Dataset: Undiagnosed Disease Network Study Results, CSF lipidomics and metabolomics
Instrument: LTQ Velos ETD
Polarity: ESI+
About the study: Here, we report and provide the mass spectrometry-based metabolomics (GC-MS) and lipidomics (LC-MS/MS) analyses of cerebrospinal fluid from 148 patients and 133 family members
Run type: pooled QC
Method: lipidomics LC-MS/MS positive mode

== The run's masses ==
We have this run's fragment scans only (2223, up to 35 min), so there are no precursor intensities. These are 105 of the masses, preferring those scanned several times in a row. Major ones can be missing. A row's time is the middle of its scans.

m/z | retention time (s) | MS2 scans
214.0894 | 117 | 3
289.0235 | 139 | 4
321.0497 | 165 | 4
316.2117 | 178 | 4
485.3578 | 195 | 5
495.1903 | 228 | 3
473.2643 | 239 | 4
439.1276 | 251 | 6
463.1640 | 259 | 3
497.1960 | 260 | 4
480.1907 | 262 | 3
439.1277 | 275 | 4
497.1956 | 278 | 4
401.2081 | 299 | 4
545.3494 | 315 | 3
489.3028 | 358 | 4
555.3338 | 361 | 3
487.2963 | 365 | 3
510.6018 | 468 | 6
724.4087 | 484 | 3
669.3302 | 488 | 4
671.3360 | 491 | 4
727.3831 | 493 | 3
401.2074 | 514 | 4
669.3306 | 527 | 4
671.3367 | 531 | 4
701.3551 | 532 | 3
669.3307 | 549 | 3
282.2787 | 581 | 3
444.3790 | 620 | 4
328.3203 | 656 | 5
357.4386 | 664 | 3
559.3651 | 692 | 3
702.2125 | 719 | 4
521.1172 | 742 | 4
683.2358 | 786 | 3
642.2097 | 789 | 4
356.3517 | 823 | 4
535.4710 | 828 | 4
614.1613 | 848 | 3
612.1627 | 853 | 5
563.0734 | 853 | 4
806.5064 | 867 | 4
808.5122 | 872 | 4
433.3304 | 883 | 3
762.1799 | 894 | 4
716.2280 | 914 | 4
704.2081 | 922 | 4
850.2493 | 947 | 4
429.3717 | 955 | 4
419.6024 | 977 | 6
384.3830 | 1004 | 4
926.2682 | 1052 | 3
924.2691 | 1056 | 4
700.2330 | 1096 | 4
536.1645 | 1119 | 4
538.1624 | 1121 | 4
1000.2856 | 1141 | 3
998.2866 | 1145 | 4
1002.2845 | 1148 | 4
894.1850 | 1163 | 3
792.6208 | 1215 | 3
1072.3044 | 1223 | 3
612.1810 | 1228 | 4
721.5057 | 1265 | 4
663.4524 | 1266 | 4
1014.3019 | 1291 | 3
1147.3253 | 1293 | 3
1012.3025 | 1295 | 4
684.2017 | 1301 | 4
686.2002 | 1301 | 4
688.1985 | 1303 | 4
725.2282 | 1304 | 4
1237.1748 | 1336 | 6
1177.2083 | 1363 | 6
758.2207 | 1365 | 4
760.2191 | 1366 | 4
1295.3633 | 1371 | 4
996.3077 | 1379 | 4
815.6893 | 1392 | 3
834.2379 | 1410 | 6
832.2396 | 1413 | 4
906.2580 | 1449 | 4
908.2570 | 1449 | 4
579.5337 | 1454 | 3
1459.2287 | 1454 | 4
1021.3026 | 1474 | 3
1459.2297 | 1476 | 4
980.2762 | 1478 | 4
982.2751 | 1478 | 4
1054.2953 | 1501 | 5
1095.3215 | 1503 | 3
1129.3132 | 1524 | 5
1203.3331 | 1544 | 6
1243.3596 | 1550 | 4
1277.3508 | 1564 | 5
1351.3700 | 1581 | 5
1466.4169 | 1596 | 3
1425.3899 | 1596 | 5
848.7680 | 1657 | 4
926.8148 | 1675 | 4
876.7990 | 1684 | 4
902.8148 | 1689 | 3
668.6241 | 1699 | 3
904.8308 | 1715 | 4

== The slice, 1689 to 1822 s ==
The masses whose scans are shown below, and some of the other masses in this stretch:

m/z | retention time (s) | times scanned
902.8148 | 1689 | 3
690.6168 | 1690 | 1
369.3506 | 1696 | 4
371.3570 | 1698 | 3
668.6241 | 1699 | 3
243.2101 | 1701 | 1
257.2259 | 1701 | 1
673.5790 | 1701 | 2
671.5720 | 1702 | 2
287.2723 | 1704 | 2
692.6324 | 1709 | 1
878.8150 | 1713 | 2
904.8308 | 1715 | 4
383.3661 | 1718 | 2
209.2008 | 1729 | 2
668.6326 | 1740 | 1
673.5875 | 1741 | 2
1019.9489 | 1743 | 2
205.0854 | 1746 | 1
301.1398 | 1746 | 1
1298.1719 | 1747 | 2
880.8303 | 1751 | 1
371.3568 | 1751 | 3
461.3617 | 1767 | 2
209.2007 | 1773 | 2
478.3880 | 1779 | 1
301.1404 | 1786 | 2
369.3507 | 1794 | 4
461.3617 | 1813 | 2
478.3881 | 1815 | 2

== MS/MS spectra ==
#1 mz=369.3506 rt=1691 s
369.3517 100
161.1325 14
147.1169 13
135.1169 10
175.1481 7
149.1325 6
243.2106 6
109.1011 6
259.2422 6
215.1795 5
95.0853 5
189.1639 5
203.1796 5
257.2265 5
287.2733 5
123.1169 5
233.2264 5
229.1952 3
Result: The ion is C27H45+. Confidence 1.00. Likely class: Steroids and steroid derivatives.
Peaks: 369.3517 C27H45+ (precursor) | 287.2733 C21H35+ | 259.2422 C19H31+ | 257.2265 C19H29+ | 243.2106 C18H27+ | 233.2264 C17H29+ | 229.1952 C17H25+ | 215.1795 C16H23+ | 203.1796 C15H23+ | 189.1639 C14H21+ | 175.1481 C13H19+ | 161.1325 C12H17+ | 149.1325 C11H17+ | 147.1169 C11H15+ | 135.1169 C10H15+ | 123.1169 C9H15+ | 109.1011 C8H13+ | 95.0853 C7H11+

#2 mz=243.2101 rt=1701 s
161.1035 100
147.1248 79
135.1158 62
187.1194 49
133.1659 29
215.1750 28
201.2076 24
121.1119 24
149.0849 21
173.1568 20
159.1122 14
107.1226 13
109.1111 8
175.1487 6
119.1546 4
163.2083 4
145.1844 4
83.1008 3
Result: The ion is C18H27+. This scan alone may not settle the call. Much of the strong signal is not assigned to this ion.

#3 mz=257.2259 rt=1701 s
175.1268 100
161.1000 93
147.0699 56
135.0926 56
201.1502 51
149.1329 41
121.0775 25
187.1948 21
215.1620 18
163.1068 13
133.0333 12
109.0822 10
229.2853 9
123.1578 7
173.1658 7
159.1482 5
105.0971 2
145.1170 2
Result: The ion is C19H29+. This scan alone may not settle the call. Much of the strong signal is not assigned to this ion.

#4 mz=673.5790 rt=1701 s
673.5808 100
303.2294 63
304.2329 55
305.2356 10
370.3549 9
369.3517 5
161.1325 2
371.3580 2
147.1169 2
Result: Best ion formula, uncertain: C45H76NaO2+. What was isolated is the M+2 isotope of that ion.

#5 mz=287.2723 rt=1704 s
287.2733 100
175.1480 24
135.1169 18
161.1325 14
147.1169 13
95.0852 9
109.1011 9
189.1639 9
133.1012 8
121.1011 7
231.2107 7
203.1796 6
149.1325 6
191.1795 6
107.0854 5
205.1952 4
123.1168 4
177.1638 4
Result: The ion is C21H35+. Confidence 0.99.
Peaks: 287.2733 C21H35+ (precursor) | 231.2107 C17H27+ | 205.1952 C15H25+ | 203.1796 C15H23+ | 191.1795 C14H23+ | 189.1639 C14H21+ | 177.1638 C13H21+ | 175.1480 C13H19+ | 161.1325 C12H17+ | 149.1325 C11H17+ | 147.1169 C11H15+ | 135.1169 C10H15+ | 133.1012 C10H13+ | 123.1168 C9H15+ | 121.1011 C9H13+ | 109.1011 C8H13+ | 107.0854 C8H11+ | 95.0852 C7H11+

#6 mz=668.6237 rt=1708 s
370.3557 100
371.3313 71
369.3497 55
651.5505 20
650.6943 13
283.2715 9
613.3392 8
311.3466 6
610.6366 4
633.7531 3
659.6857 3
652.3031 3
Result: Best ion formula, uncertain: C45H80NO2+. What was isolated is the M+2 isotope of that ion.

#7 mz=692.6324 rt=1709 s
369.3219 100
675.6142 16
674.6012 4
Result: Best ion formula, uncertain: C47H82NO2+. This scan alone may not settle the call. Much of the strong signal is not assigned to this ion.

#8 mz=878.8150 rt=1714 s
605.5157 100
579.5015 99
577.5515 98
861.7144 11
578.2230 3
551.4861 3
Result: Best ion formula, uncertain: C55H108NO6+.

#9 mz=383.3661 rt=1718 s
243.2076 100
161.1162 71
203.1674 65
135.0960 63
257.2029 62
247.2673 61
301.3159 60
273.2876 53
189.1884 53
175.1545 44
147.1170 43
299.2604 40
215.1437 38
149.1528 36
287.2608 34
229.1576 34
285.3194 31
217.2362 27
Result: The ion is C28H47+. This scan alone may not settle the call. Much of the strong signal is not assigned to this ion.

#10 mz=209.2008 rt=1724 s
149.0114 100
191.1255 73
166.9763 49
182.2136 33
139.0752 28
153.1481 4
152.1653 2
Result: The ion is C13H25N2+. This scan alone may not settle the call. Much of the strong signal is not assigned to this ion.

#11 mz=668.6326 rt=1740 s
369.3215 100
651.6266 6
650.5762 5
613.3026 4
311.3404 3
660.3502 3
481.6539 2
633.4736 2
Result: Best ion formula, uncertain: C45H82NO2+. This scan alone may not settle the call. Much of the strong signal is not assigned to this ion.

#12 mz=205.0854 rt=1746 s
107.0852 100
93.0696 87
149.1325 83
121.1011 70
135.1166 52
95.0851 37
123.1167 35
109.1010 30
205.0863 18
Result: The ion is C12H13O3+. Confidence 0.97.
Peaks: 205.0863 C12H13O3+ (precursor) | 121.1011 C9H13+ | 107.0852 C8H11+ | 93.0696 C7H9+

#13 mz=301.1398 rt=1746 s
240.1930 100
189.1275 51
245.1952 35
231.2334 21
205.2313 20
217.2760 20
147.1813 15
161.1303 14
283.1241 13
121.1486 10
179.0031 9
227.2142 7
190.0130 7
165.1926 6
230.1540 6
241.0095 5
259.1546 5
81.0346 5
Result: The ion is C16H22NaO4+. Another ion of the same compound would help confirm this.

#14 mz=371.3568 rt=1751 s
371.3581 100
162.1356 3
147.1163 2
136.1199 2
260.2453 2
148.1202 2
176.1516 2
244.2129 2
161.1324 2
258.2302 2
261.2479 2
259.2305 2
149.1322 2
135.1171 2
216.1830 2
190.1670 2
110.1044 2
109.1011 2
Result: Low-mass fragments fit 161.1324 C12H17+, 149.1322 C11H17+, 147.1163 C11H15+, 135.1171 C10H15+, 109.1011 C8H13+. No confident formula. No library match.

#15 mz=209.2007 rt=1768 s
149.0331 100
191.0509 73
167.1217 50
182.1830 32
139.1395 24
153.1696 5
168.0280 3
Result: The ion is C13H25N2+. This scan alone may not settle the call. Much of the strong signal is not assigned to this ion.

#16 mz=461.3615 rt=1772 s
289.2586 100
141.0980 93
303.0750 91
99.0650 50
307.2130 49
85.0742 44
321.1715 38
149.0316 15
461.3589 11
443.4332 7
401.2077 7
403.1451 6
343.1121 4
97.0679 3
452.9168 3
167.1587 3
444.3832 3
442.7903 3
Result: Best ion formula, uncertain: C29H49O4+. This scan alone may not settle the call. Much of the strong signal is not assigned to this ion.

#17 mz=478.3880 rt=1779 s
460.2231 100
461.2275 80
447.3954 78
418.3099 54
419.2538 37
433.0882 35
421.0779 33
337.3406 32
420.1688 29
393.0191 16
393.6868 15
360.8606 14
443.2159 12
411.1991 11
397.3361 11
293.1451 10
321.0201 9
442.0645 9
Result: Best ion formula, uncertain: C29H52NO4+. Much of the strong signal is not assigned to this ion.

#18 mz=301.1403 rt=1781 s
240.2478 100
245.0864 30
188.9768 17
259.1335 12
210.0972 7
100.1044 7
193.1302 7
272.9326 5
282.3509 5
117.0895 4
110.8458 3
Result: The ion is C16H22NaO4+. Another ion of the same compound would help confirm this.

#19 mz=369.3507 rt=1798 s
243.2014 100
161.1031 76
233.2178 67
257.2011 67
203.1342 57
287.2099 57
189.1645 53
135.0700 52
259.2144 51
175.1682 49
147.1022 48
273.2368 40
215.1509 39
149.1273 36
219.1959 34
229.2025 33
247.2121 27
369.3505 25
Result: The ion is C27H45+. This scan alone may not settle the call. Much of the strong signal is not assigned to this ion.

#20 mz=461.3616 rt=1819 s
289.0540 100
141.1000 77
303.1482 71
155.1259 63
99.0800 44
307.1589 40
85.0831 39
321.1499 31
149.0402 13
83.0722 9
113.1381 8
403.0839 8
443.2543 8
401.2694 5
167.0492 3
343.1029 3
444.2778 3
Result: Best ion formula, uncertain: C29H49O4+. Another ion of the same compound would help confirm this. Much of the strong signal is not assigned to this ion.

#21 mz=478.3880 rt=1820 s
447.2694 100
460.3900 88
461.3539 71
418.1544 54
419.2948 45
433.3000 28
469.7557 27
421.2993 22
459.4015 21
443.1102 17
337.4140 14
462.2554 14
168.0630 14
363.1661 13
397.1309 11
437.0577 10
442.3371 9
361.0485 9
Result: Best ion formula, uncertain: C29H52NO4+. This scan alone may not settle the call. Much of the strong signal is not assigned to this ion.

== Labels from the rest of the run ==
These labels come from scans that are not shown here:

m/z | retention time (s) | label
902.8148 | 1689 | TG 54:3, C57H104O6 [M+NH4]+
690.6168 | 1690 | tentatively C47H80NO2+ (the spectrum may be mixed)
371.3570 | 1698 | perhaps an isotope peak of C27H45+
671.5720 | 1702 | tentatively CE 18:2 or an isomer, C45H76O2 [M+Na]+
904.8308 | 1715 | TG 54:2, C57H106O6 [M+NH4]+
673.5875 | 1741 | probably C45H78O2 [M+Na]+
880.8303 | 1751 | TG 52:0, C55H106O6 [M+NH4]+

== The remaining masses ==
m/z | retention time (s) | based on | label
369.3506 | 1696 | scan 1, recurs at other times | C27H45+ (perhaps background, or a peak's tail)
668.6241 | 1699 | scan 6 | perhaps an isotope peak of C45H80NO2+
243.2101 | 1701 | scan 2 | probably C18H27+ (the spectrum may be mixed)
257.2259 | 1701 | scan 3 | probably C19H29+ (the spectrum may be mixed)
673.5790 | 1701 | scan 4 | perhaps an isotope peak of C45H76NaO2+
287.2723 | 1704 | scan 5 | C21H35+
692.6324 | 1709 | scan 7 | tentatively C47H82NO2+ (the spectrum may be mixed)
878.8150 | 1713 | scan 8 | tentatively C55H108NO6+
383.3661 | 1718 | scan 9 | probably C28H47+ (the spectrum may be mixed)
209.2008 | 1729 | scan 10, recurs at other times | probably C13H25N2+ (the spectrum may be mixed) (perhaps background, or a peak's tail)
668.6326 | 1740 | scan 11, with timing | probably [M+NH4]+ of the molecule that gives 673.5875 (C45H78O2)
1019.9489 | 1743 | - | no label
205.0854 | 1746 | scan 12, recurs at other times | C12H13O3+ (perhaps background, or a peak's tail)
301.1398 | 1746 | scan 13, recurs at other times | probably C16H22NaO4+ (perhaps background, or a peak's tail)
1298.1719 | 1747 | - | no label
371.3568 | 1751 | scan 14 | no label
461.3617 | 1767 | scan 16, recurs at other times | tentatively C29H49O4+ (the spectrum may be mixed) (perhaps background, or a peak's tail)
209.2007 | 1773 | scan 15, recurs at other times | probably C13H25N2+ (the spectrum may be mixed) (perhaps background, or a peak's tail)
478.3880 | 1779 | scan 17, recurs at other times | tentatively C29H52NO4+ (the spectrum may be mixed) (perhaps background, or a peak's tail)
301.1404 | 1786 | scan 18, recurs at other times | probably C16H22NaO4+ (perhaps background, or a peak's tail)
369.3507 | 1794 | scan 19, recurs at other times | probably C27H45+ (the spectrum may be mixed) (perhaps background, or a peak's tail)
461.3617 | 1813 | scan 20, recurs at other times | tentatively C29H49O4+ (the spectrum may be mixed) (perhaps background, or a peak's tail)
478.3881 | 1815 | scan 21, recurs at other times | tentatively C29H52NO4+ (the spectrum may be mixed) (perhaps background, or a peak's tail)

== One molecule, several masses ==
- At 1741 s, 2 masses probably come from one molecule, C45H78O2: 673.5875 [M+Na]+ and 668.6326 [M+NH4]+.